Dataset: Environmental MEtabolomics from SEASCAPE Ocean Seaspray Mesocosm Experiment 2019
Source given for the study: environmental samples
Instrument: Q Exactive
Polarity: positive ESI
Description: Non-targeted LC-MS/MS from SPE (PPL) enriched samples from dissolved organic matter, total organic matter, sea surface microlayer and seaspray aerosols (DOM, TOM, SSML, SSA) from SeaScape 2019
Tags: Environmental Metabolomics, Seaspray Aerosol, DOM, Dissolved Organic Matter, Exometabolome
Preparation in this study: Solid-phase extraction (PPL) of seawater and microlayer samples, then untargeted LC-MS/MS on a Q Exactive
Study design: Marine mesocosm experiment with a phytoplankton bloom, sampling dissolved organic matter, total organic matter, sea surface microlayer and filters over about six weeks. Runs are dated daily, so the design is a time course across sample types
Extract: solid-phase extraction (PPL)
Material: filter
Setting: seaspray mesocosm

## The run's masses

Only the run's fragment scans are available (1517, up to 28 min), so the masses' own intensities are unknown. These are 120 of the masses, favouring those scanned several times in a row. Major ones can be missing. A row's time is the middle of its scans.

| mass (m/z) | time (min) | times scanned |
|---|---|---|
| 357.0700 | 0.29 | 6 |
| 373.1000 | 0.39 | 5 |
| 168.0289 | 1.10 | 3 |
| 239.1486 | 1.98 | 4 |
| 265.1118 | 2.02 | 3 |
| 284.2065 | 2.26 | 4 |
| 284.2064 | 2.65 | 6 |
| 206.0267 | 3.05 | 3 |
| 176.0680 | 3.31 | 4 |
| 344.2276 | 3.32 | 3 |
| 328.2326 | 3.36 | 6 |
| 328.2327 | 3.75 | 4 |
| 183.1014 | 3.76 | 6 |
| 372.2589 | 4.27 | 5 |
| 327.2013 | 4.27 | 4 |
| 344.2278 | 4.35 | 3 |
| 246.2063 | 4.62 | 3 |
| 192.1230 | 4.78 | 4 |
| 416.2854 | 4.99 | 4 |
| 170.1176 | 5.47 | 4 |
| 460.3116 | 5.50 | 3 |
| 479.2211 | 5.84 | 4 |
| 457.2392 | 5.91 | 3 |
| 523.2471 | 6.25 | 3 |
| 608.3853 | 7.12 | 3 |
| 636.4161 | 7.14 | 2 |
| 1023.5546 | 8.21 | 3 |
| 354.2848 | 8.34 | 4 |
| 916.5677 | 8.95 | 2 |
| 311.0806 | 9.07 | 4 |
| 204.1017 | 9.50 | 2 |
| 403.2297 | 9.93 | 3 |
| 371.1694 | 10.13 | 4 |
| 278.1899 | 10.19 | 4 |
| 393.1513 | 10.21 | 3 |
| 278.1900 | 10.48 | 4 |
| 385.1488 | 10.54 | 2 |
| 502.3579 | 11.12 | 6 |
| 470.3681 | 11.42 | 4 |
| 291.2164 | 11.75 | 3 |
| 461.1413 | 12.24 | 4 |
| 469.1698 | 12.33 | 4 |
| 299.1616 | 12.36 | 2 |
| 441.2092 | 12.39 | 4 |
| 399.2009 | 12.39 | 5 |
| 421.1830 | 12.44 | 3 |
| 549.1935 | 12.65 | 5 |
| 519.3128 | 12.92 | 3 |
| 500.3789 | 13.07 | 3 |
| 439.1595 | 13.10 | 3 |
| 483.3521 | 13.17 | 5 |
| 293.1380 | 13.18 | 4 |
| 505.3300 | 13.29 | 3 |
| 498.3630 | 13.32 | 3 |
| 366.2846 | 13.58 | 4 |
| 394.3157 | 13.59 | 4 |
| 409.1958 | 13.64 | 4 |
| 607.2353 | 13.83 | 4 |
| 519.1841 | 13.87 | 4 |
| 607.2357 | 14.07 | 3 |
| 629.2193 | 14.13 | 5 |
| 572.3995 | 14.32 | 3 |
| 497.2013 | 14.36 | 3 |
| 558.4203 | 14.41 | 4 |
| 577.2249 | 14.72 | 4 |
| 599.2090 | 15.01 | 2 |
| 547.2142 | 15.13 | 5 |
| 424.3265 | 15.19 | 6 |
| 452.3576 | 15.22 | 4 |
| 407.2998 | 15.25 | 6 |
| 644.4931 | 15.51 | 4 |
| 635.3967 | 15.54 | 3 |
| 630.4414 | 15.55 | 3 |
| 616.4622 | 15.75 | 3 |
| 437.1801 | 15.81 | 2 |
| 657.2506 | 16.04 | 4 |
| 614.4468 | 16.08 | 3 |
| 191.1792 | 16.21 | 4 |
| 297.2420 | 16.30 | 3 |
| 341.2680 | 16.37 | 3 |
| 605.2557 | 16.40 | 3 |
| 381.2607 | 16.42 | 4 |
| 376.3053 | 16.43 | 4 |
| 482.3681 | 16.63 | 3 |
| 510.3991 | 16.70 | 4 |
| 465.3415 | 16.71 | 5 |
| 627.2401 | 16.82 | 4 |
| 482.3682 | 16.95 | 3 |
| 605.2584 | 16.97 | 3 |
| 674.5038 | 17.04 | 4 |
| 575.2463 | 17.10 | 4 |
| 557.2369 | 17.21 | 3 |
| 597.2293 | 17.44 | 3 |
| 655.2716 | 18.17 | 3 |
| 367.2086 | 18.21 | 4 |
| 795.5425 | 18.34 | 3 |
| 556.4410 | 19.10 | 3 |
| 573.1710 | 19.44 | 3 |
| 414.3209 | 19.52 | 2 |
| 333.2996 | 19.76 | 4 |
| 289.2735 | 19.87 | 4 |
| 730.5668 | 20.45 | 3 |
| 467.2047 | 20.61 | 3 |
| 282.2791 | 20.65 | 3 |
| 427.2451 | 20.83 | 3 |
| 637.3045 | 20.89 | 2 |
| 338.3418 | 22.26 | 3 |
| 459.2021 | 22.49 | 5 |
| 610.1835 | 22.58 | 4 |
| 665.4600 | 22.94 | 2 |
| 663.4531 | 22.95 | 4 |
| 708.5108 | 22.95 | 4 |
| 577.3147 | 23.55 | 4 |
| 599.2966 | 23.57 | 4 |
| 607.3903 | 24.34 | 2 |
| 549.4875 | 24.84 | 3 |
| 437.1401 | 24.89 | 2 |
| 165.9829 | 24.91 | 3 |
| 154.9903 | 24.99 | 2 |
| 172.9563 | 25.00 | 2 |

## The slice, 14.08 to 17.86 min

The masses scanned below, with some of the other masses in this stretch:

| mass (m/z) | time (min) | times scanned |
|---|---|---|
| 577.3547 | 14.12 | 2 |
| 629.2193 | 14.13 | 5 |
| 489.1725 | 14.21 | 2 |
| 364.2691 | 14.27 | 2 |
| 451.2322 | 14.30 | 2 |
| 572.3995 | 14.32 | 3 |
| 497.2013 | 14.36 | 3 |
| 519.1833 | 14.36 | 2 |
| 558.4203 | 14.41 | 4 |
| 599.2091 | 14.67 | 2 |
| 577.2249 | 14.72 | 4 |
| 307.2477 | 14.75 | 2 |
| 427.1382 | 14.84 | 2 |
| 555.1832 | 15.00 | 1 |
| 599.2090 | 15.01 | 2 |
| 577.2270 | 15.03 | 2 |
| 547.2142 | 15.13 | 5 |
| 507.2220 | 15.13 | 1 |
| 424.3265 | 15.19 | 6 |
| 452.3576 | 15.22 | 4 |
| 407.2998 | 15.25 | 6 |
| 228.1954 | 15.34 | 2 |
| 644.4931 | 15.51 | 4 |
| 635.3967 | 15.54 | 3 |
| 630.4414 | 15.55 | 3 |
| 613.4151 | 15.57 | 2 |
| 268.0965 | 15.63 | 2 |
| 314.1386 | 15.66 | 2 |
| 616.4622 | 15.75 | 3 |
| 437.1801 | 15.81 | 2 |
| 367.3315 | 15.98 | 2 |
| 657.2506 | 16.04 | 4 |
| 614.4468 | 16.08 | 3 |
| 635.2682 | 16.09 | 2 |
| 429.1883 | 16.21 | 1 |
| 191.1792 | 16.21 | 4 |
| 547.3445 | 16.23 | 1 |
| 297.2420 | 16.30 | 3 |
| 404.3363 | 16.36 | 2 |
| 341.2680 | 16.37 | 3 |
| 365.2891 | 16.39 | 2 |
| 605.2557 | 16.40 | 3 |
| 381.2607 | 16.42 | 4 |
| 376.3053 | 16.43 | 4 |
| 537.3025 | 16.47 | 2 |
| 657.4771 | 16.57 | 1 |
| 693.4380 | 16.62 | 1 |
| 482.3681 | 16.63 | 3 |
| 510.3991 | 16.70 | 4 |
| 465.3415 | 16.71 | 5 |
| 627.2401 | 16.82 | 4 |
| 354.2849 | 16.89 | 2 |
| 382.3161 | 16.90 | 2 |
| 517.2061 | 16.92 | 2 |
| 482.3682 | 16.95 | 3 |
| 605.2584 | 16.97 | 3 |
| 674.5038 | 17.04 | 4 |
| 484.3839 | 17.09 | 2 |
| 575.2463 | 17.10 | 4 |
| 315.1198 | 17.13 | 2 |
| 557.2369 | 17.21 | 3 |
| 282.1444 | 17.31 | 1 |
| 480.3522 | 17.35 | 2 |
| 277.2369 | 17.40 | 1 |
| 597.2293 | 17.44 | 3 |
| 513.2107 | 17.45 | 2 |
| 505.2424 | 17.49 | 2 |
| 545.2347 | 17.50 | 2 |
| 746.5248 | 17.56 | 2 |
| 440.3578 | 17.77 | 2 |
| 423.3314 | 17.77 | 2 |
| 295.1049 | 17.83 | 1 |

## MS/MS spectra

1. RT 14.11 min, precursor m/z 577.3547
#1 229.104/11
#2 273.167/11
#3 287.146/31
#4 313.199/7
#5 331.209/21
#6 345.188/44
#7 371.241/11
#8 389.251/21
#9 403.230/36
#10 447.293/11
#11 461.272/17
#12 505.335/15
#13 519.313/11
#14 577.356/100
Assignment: Ion C27H54NaO11+, likely [M+Na]+ of C27H54O11; structure open.
Ranked candidates for C27H54O11 [M+Na]+:
- CC(O)COC(C)COC(C)COC(C)COC(C)COC(C)COC(C)COC(C)COCCC(=O)O (0.25)
- CC(CO)OCC(C)OCC(C)OCC(C)OCC(C)OCC(C)OCC(C)OCC(C)OCCC(=O)O (in silico) (0.05)
- not listed (0.70)
Assigned peaks:
- 229.104 C9H18NaO5+
- 273.167 C12H26NaO5+
- 287.146 C12H24NaO6+
- 313.199 C15H30NaO5+
- 331.209 C15H32NaO6+
- 345.188 C15H30NaO7+
- 371.241 C18H36NaO6+
- 389.251 C18H38NaO7+ (C9H16O4 lost)
- 403.230 C18H36NaO8+ (C9H18O3 lost)
- 447.293 C21H44NaO8+ (C6H10O3 lost)
- 461.272 C21H42NaO9+ (C6H12O2 lost)
- 519.313 C24H48NaO10+ (C3H6O lost)
- 577.356 C27H54NaO11+ precursor

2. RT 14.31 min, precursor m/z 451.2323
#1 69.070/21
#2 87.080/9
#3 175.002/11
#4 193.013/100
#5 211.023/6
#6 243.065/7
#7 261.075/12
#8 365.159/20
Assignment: Ion formula probably C24H35O8+.
Assigned peaks:
- 69.070 C5H9+
- 87.080 C5H11O+
- 193.013 C9H5O5+
- 211.023 C9H7O6+
- 243.065 C14H11O4+
- 261.075 C14H13O5+ (C10H22O3 lost)
- 365.159 C19H25O7+ (C5H10O lost)

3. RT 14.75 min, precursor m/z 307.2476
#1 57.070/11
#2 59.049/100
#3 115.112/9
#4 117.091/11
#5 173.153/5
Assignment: Ion C16H35O5+, likely [M+H]+ of C16H34O5; structure open. Class: Organooxygen compounds.
Assigned peaks:
- 57.070 C4H9+
- 59.049 C3H7O+
- 115.112 C7H15O+ (C9H20O4 lost)
- 117.091 C6H13O2+ (C10H22O3 lost)
- 173.153 C10H21O2+ (C6H14O3 lost)

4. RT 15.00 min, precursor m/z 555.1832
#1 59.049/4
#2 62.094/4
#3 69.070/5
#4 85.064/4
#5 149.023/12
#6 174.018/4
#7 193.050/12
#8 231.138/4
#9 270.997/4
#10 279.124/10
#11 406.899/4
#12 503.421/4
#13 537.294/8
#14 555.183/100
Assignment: Ion formula probably C27H32NaO11+. This scan alone may not settle the call.

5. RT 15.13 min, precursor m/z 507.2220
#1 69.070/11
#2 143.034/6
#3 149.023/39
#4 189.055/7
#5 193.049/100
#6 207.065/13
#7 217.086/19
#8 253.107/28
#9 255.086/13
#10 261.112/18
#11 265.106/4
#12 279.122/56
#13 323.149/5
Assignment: Ion formula probably C26H35O10+.
Assigned peaks:
- 69.070 C5H9+
- 143.034 C6H7O4+
- 149.023 C8H5O3+
- 189.055 C11H9O3+
- 193.049 C10H9O4+
- 207.065 C11H11O4+
- 217.086 C13H13O3+
- 253.107 C13H17O5+
- 255.086 C12H15O6+
- 261.112 C15H17O4+
- 265.106 C14H17O5+
- 279.122 C15H19O5+
- 323.149 C17H23O6+ (C9H12O4 lost)

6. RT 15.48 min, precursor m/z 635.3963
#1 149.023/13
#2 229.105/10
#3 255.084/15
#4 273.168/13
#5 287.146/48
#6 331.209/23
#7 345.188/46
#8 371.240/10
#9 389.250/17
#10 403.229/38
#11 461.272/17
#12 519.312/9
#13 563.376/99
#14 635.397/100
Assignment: Ion C30H60NaO12+, likely [M+Na]+ of C30H60O12; structure open.
Ranked candidates for C30H60O12 [M+Na]+:
- CC(O)COC(C)COC(C)COC(C)COC(C)COC(C)COC(C)COC(C)COC(C)COCCC(=O)O (0.07)
- CC(O)COC(C)COC(C)COC(C)COC(C)COC(C)COC(C)COC(C)COC(C)COC(C)C(=O)O (in silico) (0.03)
- not listed (0.90)
Assigned peaks:
- 149.023 C8H5O3+
- 229.105 C9H18NaO5+
- 287.146 C12H24NaO6+
- 331.209 C15H32NaO6+
- 345.188 C15H30NaO7+
- 371.240 C18H36NaO6+
- 389.250 C18H38NaO7+
- 403.229 C18H36NaO8+
- 461.272 C21H42NaO9+ (C9H18O3 lost)
- 519.312 C24H48NaO10+ (C6H12O2 lost)
- 563.376 C27H56NaO10+ (C3H4O2 lost)
- 635.397 C30H60NaO12+ precursor

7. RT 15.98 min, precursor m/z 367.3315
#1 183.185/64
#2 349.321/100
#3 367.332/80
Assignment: Likely 1,13-diazacyclotetracosane-2,14-dione, O=C1CCCCCCCCCCNC(=O)CCCCCCCCCCN1 (C22H42N2O2, [M+H]+). Class: Lactams.
Ranked candidates for C22H42N2O2 [M+H]+:
- 1,13-diazacyclotetracosane-2,14-dione, O=C1CCCCCCCCCCNC(=O)CCCCCCCCCCN1 (0.77)
- not listed (0.23)
Assigned peaks:
- 183.185 C11H23N2+ (C11H20O2 lost)
- 349.321 C22H41N2O+ (H2O lost)
- 367.332 C22H43N2O2+ precursor

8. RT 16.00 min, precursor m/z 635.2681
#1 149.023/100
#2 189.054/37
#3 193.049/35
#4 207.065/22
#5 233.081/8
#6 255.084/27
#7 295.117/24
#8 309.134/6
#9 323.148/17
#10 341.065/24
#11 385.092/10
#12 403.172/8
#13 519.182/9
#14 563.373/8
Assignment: Ion C32H43O13+, likely [M+H]+ of C32H42O13; structure open. Another ion of the same compound would help confirm this.
Assigned peaks:
- 149.023 C8H5O3+
- 189.054 C11H9O3+
- 193.049 C10H9O4+
- 207.065 C11H11O4+
- 233.081 C13H13O4+
- 295.117 C15H19O6+
- 323.148 C17H23O6+
- 341.065 C18H13O7+
- 385.092 C20H17O8+

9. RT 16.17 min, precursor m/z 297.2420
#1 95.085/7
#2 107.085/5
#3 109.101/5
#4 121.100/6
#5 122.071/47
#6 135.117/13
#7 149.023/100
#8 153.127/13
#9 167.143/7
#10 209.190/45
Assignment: Ion C18H33O3+, likely [M+H]+ of C18H32O3; structure open.

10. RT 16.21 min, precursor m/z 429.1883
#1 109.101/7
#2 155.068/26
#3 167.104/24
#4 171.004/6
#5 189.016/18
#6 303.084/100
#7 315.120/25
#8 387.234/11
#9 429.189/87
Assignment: Ion formula probably C22H30NaO7+.
Assigned peaks:
- 109.101 C8H13+
- 155.068 C6H12NaO3+
- 167.104 C8H16NaO2+
- 189.016 C8H6NaO4+
- 303.084 C14H16NaO6+ (C8H14O lost)
- 315.120 C16H20NaO5+ (C6H10O2 lost)
- 429.189 C22H30NaO7+ precursor

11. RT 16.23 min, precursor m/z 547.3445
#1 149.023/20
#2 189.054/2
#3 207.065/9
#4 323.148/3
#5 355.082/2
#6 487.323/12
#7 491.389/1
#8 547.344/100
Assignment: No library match. Tentative formulas, best first: C32H51O5S+ 0.24. Precursor loses C2H4O2 to 487.323.

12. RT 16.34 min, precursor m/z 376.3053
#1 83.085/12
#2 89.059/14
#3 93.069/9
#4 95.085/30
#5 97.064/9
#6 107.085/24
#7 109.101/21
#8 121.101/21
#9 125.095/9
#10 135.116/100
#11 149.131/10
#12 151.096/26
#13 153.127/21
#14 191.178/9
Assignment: Ion C20H42NO5+, likely [M+NH4]+ of C20H38O5; structure open.
Assigned peaks:
- 83.085 C6H11+
- 93.069 C7H9+
- 95.085 C7H11+
- 97.064 C6H9O+
- 107.085 C8H11+
- 109.101 C8H13+
- 121.101 C9H13+
- 125.095 C8H13O+
- 135.116 C10H15+
- 149.131 C11H17+
- 151.096 C6H15O4+
- 153.127 C10H17O+

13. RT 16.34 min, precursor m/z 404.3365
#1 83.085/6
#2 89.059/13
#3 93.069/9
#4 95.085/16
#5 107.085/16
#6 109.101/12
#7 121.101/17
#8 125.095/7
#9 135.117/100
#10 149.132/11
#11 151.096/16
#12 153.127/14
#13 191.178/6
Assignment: Ion formula probably C22H46NO5+. This scan alone may not settle the call.
Assigned peaks:
- 83.085 C6H11+
- 93.069 C7H9+
- 95.085 C7H11+
- 107.085 C8H11+
- 109.101 C8H13+
- 121.101 C9H13+
- 125.095 C8H13O+
- 135.117 C10H15+
- 149.132 C11H17+
- 151.096 C6H15O4+
- 153.127 C10H17O+
- 191.178 C14H23+

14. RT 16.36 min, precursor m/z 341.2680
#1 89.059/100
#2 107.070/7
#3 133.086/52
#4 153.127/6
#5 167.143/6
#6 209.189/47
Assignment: Elutes with scan 12, and the two masses fit one molecule, C20H38O5, as [M+NH4]+ there and [M+H-H2O]+ here. That would make the ion C20H37O4+.
Assigned peaks:
- 107.070 C4H11O3+
- 153.127 C10H17O+ (C10H20O3 lost)
- 167.143 C11H19O+ (C9H18O3 lost)
- 209.189 C14H25O+ (C6H12O3 lost)

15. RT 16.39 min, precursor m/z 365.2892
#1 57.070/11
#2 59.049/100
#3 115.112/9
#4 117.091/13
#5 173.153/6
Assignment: Ion C19H41O6+, likely [M+H]+ of C19H40O6; structure open. Class: Organooxygen compounds.
Ranked candidates for C19H40O6 [M+H]+:
- 5,8,11,14-tetramethyl-4,7,10,13,16-pentaoxaicosan-2-ol, CCCCOCC(C)OCC(C)OCC(C)OCC(C)OCC(C)O (0.08)
- CCCCOC(C)COC(C)COC(C)COC(C)COC(C)CO (0.06)
- not listed (0.86)
Assigned peaks:
- 57.070 C4H9+
- 59.049 C3H7O+
- 115.112 C7H15O+
- 117.091 C6H13O2+
- 173.153 C10H21O2+ (C9H20O4 lost)

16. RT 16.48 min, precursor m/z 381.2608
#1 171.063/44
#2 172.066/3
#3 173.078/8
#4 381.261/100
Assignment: Comes out with scan 12, and the two masses fit one molecule, C20H38O5, as [M+NH4]+ there and [M+Na]+ here. So this ion is probably C20H38NaO5+.
Assigned peaks:
- 171.063 C6H12NaO4+
- 173.078 C6H14NaO4+
- 381.261 C20H38NaO5+ precursor

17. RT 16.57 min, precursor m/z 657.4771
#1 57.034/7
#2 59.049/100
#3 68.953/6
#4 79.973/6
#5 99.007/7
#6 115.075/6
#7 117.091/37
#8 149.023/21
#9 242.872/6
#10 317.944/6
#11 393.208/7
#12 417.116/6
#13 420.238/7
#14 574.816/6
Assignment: Likely PPG (11), CC(O)COC(C)COC(C)COC(C)COC(C)COC(C)COC(C)COC(C)COC(C)COC(C)COC(C)CO (C33H68O12, [M+H]+).
Ranked candidates for C33H68O12 [M+H]+:
- PPG (11), CC(O)COC(C)COC(C)COC(C)COC(C)COC(C)COC(C)COC(C)COC(C)COC(C)COC(C)CO (0.83)
- not listed (0.17)
Assigned peaks:
- 57.034 C3H5O+
- 59.049 C3H7O+
- 99.007 C4H3O3+
- 115.075 C6H11O2+
- 117.091 C6H13O2+
- 149.023 C8H5O3+

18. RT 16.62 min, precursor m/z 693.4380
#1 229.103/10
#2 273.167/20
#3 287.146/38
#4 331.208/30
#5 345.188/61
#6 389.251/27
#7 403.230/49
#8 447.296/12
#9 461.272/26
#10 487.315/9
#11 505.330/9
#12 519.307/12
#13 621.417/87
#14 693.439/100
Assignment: Ion C33H66NaO13+, likely [M+Na]+ of C33H66O13; structure open. Another ion of the same compound would help confirm this.
Assigned peaks:
- 273.167 C12H26NaO5+
- 287.146 C12H24NaO6+
- 331.208 C15H32NaO6+
- 345.188 C15H30NaO7+
- 389.251 C18H38NaO7+
- 403.230 C18H36NaO8+
- 447.296 C23H43O8+
- 461.272 C21H42NaO9+
- 621.417 C30H62NaO11+ (C3H4O2 lost)
- 693.439 C33H66NaO13+ precursor

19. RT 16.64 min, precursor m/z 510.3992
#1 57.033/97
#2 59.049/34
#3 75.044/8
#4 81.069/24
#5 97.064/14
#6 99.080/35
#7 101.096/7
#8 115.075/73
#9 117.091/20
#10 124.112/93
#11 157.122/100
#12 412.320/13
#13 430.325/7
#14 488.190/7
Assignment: Ion formula probably C26H56NO8+. Class: Organooxygen compounds. This scan alone may not settle the call.
Assigned peaks:
- 57.033 C3H5O+
- 59.049 C3H7O+
- 75.044 C3H7O2+
- 81.069 C6H9+
- 97.064 C6H9O+
- 99.080 C6H11O+
- 101.096 C6H13O+
- 115.075 C6H11O2+
- 117.091 C6H13O2+
- 157.122 C9H17O2+

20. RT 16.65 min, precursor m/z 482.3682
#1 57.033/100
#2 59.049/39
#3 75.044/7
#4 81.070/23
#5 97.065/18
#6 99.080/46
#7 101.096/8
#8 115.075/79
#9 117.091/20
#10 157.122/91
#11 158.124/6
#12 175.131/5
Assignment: Ion C24H52NO8+, likely [M+NH4]+ of C24H48O8; structure open. Class: Organooxygen compounds.
Ranked candidates for C24H48O8 [M+NH4]+:
- C=CCOCC(C)OCC(C)OCC(C)OCC(C)OCC(C)OCC(C)OCC(C)O (in silico) (0.22)
- not listed (0.78)
Assigned peaks:
- 57.033 C3H5O+
- 59.049 C3H7O+
- 75.044 C3H7O2+
- 81.070 C6H9+
- 97.065 C6H9O+
- 99.080 C6H11O+
- 101.096 C6H13O+
- 115.075 C6H11O2+
- 117.091 C6H13O2+
- 157.122 C9H17O2+

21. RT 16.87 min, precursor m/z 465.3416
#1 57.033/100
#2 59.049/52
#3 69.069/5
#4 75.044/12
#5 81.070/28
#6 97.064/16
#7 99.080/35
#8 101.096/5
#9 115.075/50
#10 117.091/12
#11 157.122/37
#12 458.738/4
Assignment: Ion C24H49O8+, likely [M+H]+ of C24H48O8; structure open. Class: Organooxygen compounds.
Ranked candidates:
- C=CCOCC(C)OCC(C)OCC(C)OCC(C)OCC(C)OCC(C)OCC(C)O as [M+H]+ (in silico) (0.16)
- PPG (8), CC(O)COC(C)COC(C)COC(C)COC(C)COC(C)COC(C)COC(C)CO as [M+H-H2O]+ (0.10)
- not listed (0.74)
Assigned peaks:
- 57.033 C3H5O+
- 59.049 C3H7O+
- 69.069 C5H9+
- 75.044 C3H7O2+
- 81.070 C6H9+
- 97.064 C6H9O+
- 99.080 C6H11O+
- 101.096 C6H13O+
- 115.075 C6H11O2+
- 117.091 C6H13O2+
- 157.122 C9H17O2+

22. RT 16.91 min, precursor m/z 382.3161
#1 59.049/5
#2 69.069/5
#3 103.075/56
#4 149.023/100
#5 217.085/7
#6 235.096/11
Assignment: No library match. Formula: undetermined. Fragments with one fitting formula: 103.075 C5H11O2+, 69.069 C5H9+.

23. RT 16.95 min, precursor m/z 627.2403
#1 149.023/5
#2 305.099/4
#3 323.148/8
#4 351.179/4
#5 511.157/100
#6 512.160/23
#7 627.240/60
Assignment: Ion C31H40NaO12+, likely [M+Na]+ of C31H40O12; structure open. Class: Benzene and substituted derivatives.
Assigned peaks:
- 149.023 C8H5O3+
- 305.099 C14H18NaO6+
- 323.148 C17H23O6+
- 351.179 C19H27O6+
- 511.157 C25H28NaO10+ (C6H12O2 lost)
- 627.240 C31H40NaO12+ precursor

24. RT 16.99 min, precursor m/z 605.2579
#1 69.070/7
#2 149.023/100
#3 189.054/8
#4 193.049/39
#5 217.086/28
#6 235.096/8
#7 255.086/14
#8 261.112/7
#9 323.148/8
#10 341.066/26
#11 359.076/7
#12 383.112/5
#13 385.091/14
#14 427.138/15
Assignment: Ion C31H41O12+, likely [M+H]+ of C31H40O12; structure open.
Assigned peaks:
- 69.070 C5H9+
- 149.023 C8H5O3+
- 189.054 C11H9O3+
- 193.049 C10H9O4+
- 217.086 C13H13O3+
- 235.096 C13H15O4+
- 255.086 C12H15O6+
- 261.112 C15H17O4+
- 323.148 C17H23O6+
- 341.066 C18H13O7+
- 359.076 C18H15O8+
- 383.112 C21H19O7+
- 385.091 C20H17O8+
- 427.138 C23H23O8+ (C8H18O4 lost)

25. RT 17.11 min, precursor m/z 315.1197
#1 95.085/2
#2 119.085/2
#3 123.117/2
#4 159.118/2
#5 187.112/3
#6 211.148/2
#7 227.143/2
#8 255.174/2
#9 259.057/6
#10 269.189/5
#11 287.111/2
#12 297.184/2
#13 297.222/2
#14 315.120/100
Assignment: Ion formula probably C16H20NaO5+. This scan alone may not settle the call.

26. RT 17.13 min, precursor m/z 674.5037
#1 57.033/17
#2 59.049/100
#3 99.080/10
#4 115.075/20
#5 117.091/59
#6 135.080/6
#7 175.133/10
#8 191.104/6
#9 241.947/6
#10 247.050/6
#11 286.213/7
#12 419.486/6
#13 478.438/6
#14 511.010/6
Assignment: Likely PPG (11), CC(O)COC(C)COC(C)COC(C)COC(C)COC(C)COC(C)COC(C)COC(C)COC(C)COC(C)CO (C33H68O12, [M+NH4]+). Class: Organooxygen compounds.
Ranked candidates for C33H68O12 [M+NH4]+:
- PPG (11), CC(O)COC(C)COC(C)COC(C)COC(C)COC(C)COC(C)COC(C)COC(C)COC(C)COC(C)CO (0.90)
- not listed (0.10)
Assigned peaks:
- 57.033 C3H5O+
- 59.049 C3H7O+
- 99.080 C6H11O+
- 115.075 C6H11O2+
- 117.091 C6H13O2+
- 135.080 C9H11O+
- 175.133 C9H19O3+

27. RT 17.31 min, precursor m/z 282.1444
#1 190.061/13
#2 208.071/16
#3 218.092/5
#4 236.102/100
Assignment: Tentatively CCOC(=O)C(=CNc1cc(C)nn1C)C(=O)OCC (C13H19N3O4, [M+H]+).
Ranked candidates for C13H19N3O4 [M+H]+:
- CCOC(=O)C(=CNc1cc(C)nn1C)C(=O)OCC (0.52)
- CCOC(=O)C(=CNc1ccnn1CC)C(=O)OCC (0.06)
- CCOC(=O)Nc1cc(NC(=O)OCC)c(C)nc1C (0.05)
- not listed (0.37)
Assigned peaks:
- 208.071 C9H10N3O3+ (C4H10O lost)
- 218.092 C11H12N3O2+
- 236.102 C11H14N3O3+ (C2H6O lost)

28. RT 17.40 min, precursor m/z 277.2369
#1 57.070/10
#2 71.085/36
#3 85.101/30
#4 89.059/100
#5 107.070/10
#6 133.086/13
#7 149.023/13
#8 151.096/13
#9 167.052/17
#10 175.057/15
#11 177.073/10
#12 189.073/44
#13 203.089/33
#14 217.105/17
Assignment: Ion C15H33O4+, likely [M+H]+ of C15H32O4; structure open.
Ranked candidates for C15H32O4 [M+H]+:
- 2-[2-(2-nonoxyethoxy)ethoxy]ethanol, CCCCCCCCCOCCOCCOCCO (0.15)
- not listed (0.85)
Assigned peaks:
- 57.070 C4H9+
- 71.085 C5H11+
- 85.101 C6H13+ (C9H20O4 lost)
- 107.070 C4H11O3+ (C11H22O lost)
- 151.096 C6H15O4+ (C9H18 lost)

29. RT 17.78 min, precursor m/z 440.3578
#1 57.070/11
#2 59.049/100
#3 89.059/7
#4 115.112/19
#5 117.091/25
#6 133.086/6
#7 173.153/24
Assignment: Ion C22H50NO7+, likely [M+NH4]+ of C22H46O7; structure open. Class: Organooxygen compounds.
Ranked candidates for C22H46O7 [M+NH4]+:
- CCCCOCC(C)OCC(C)OCC(C)OCC(C)OCC(C)OCC(C)O (0.44)
- CCCCOC(C)COC(C)COC(C)COC(C)COC(C)COC(C)CO (0.14)
- CC(C)COC(C)COC(C)COC(C)COC(C)COC(C)COC(C)CO (0.05)
- not listed (0.37)
Assigned peaks:
- 57.070 C4H9+
- 59.049 C3H7O+
- 89.059 C4H9O2+
- 115.112 C7H15O+
- 117.091 C6H13O2+
- 133.086 C6H13O3+
- 173.153 C10H21O2+

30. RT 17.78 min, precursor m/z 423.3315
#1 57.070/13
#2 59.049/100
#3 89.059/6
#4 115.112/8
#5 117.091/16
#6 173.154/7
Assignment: Comes out with scan 29, and together they fit one molecule, C22H46O7, as [M+NH4]+ there and [M+H]+ here. That would make the ion C22H47O7+.
Ranked candidates for C22H46O7 [M+H]+:
- CCCCOCC(C)OCC(C)OCC(C)OCC(C)OCC(C)OCC(C)O (0.23)
- CCCCOC(C)COC(C)COC(C)COC(C)COC(C)COC(C)CO (0.06)
- CC(C)COC(C)COC(C)COC(C)COC(C)COC(C)COC(C)CO (0.05)
- not listed (0.66)
Assigned peaks:
- 57.070 C4H9+
- 59.049 C3H7O+
- 89.059 C4H9O2+
- 115.112 C7H15O+
- 117.091 C6H13O2+
- 173.154 C10H21O2+

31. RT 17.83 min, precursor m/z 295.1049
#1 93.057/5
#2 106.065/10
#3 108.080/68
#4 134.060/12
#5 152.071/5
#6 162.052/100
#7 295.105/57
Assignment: Ion C15H14F3N2O+, likely [M+H]+ of C15H13F3N2O; structure open. Class: Benzene and substituted derivatives.
Ranked candidates for C15H13F3N2O [M+H]+:
- 1-(4-methylphenyl)-3-[3-(trifluoromethyl)phenyl]urea, Cc1ccc(NC(=O)Nc2cccc(C(F)(F)F)c2)cc1 (0.48)
- 1-(2-methylphenyl)-3-[3-(trifluoromethyl)phenyl]urea, Cc1ccccc1NC(=O)Nc1cccc(C(F)(F)F)c1 (0.09)
- not listed (0.43)
Assigned peaks:
- 106.065 C7H8N+ (C8H6F3NO lost)
- 108.080 C7H10N+ (C8H4F3NO lost)
- 134.060 C8H8NO+ (C7H6F3N lost)
- 162.052 C7H7F3N+ (C8H7NO lost)
- 295.105 C15H14F3N2O+ precursor

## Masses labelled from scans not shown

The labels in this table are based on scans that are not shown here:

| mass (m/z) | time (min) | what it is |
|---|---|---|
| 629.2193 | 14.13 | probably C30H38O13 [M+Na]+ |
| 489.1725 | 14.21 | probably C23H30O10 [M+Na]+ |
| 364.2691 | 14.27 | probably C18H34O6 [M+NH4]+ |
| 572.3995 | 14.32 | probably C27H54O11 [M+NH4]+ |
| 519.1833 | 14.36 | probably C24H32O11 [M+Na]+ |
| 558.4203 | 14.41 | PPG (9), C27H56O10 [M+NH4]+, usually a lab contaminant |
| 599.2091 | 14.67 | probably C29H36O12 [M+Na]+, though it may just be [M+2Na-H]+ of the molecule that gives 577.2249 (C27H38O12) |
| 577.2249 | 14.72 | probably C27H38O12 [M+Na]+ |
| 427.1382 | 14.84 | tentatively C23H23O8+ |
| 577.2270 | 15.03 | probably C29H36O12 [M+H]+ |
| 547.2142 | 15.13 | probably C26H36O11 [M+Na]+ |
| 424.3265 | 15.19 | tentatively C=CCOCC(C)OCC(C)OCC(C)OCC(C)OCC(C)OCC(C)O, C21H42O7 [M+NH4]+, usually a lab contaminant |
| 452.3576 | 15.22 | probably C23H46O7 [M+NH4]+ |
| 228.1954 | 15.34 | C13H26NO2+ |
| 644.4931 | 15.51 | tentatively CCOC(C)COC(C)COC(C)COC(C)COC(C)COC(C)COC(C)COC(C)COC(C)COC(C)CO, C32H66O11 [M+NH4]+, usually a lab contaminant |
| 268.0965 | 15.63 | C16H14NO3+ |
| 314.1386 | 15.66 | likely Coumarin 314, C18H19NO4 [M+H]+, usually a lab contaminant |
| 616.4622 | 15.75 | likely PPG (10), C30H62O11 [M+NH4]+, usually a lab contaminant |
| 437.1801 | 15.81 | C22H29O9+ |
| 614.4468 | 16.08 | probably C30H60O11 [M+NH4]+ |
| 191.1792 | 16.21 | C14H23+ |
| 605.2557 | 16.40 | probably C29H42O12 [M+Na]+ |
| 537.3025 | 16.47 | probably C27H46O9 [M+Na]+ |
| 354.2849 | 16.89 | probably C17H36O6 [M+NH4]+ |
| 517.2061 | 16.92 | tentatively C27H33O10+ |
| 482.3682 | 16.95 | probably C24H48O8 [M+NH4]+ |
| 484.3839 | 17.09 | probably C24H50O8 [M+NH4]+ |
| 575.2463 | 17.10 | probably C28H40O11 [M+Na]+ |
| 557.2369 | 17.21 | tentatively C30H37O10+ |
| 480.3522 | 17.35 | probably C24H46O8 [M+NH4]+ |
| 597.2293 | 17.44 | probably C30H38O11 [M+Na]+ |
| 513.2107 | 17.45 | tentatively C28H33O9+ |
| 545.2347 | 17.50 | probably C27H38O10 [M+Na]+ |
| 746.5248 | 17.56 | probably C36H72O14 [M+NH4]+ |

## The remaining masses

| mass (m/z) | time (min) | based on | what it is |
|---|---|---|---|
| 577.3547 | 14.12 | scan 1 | probably C27H54O11 [M+Na]+ |
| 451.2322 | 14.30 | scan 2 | tentatively C24H35O8+ |
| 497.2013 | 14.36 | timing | probably [M+H]+ of the molecule that gives 519.1833 (C24H32O11) |
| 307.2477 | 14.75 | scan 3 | probably C16H34O5 [M+H]+ |
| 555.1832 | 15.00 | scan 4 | tentatively C27H32NaO11+ |
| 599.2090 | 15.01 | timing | probably [M+Na]+ of the molecule that gives 577.2270 (C29H36O12) |
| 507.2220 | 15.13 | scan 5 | tentatively C26H35O10+ |
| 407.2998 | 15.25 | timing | probably [M+H]+ of the molecule that gives 424.3265 (tentatively C=CCOCC(C)OCC(C)OCC(C)OCC(C)OCC(C)OCC(C)O), usually a lab contaminant |
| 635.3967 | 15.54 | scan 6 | probably C30H60O12 [M+Na]+ |
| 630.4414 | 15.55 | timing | probably [M+NH4]+ of the molecule that gives 635.3967 (C30H60O12) |
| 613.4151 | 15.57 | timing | probably [M+H]+ of the molecule that gives 635.3967 (C30H60O12) |
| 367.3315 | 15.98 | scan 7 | likely 1,13-diazacyclotetracosane-2,14-dione, C22H42N2O2 [M+H]+, usually a lab contaminant |
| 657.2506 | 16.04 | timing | probably [M+Na]+ of the molecule that gives 635.2682 (C32H42O13) |
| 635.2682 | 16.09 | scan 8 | probably C32H42O13 [M+H]+ |
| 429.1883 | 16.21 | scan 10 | tentatively C22H30NaO7+ |
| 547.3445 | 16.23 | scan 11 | unknown |
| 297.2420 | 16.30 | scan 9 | probably C18H32O3 [M+H]+ |
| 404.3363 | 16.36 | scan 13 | tentatively C22H46NO5+ |
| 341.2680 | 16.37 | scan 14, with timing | probably [M+H-H2O]+ of the molecule that gives 376.3053 (C20H38O5) |
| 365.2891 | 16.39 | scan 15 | probably C19H40O6 [M+H]+ |
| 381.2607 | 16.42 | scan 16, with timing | probably [M+Na]+ of the molecule that gives 376.3053 (C20H38O5) |
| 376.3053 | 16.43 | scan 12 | probably C20H38O5 [M+NH4]+ |
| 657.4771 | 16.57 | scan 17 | likely PPG (11), C33H68O12 [M+H]+, usually a lab contaminant |
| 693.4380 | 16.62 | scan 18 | probably C33H66O13 [M+Na]+ |
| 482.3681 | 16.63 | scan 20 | probably C24H48O8 [M+NH4]+ |
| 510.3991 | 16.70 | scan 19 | tentatively C26H56NO8+ |
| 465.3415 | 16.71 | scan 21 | probably C24H48O8 [M+H]+ |
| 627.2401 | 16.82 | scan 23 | probably C31H40O12 [M+Na]+ |
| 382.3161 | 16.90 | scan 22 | unknown |
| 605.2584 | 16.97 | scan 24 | probably C31H40O12 [M+H]+ |
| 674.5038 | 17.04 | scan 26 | likely PPG (11), C33H68O12 [M+NH4]+, usually a lab contaminant |
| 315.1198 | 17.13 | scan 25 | tentatively C16H20NaO5+ |
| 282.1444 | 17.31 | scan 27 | tentatively CCOC(=O)C(=CNc1cc(C)nn1C)C(=O)OCC, C13H19N3O4 [M+H]+ |
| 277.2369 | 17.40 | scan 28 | probably C15H32O4 [M+H]+ |
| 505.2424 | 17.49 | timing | probably [M+H-H2O]+ of the molecule that gives 545.2347 (C27H38O10) |
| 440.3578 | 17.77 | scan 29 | probably C22H46O7 [M+NH4]+ |
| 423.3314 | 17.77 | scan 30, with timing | probably [M+H]+ of the molecule that gives 440.3578 (C22H46O7) |
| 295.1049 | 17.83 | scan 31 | probably C15H13F3N2O [M+H]+ |

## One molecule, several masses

- At 14.36 min, 2 masses probably come from one molecule, C24H32O11: 519.1833 [M+Na]+ and 497.2013 [M+H]+.
- At 15.03 min, 2 masses probably come from one molecule, C29H36O12: 577.2270 [M+H]+ and 599.2090 [M+Na]+.
- At 15.19 min, 2 masses probably come from one molecule, tentatively C=CCOCC(C)OCC(C)OCC(C)OCC(C)OCC(C)OCC(C)O (C21H42O7), usually a lab contaminant: 424.3265 [M+NH4]+ and 407.2998 [M+H]+.
- At 15.54 min, 3 masses probably come from one molecule, C30H60O12: 635.3967 [M+Na]+, 613.4151 [M+H]+ and 630.4414 [M+NH4]+.
- At 16.09 min, 2 masses probably come from one molecule, C32H42O13: 635.2682 [M+H]+ and 657.2506 [M+Na]+.
- At 16.43 min, 3 masses probably come from one molecule, C20H38O5: 376.3053 [M+NH4]+, 381.2607 [M+Na]+ and 341.2680 [M+H-H2O]+.
- At 17.50 min, 2 masses probably come from one molecule, C27H38O10: 545.2347 [M+Na]+ and 505.2424 [M+H-H2O]+.
- At 17.77 min, 2 masses probably come from one molecule, C22H46O7: 440.3578 [M+NH4]+ and 423.3314 [M+H]+.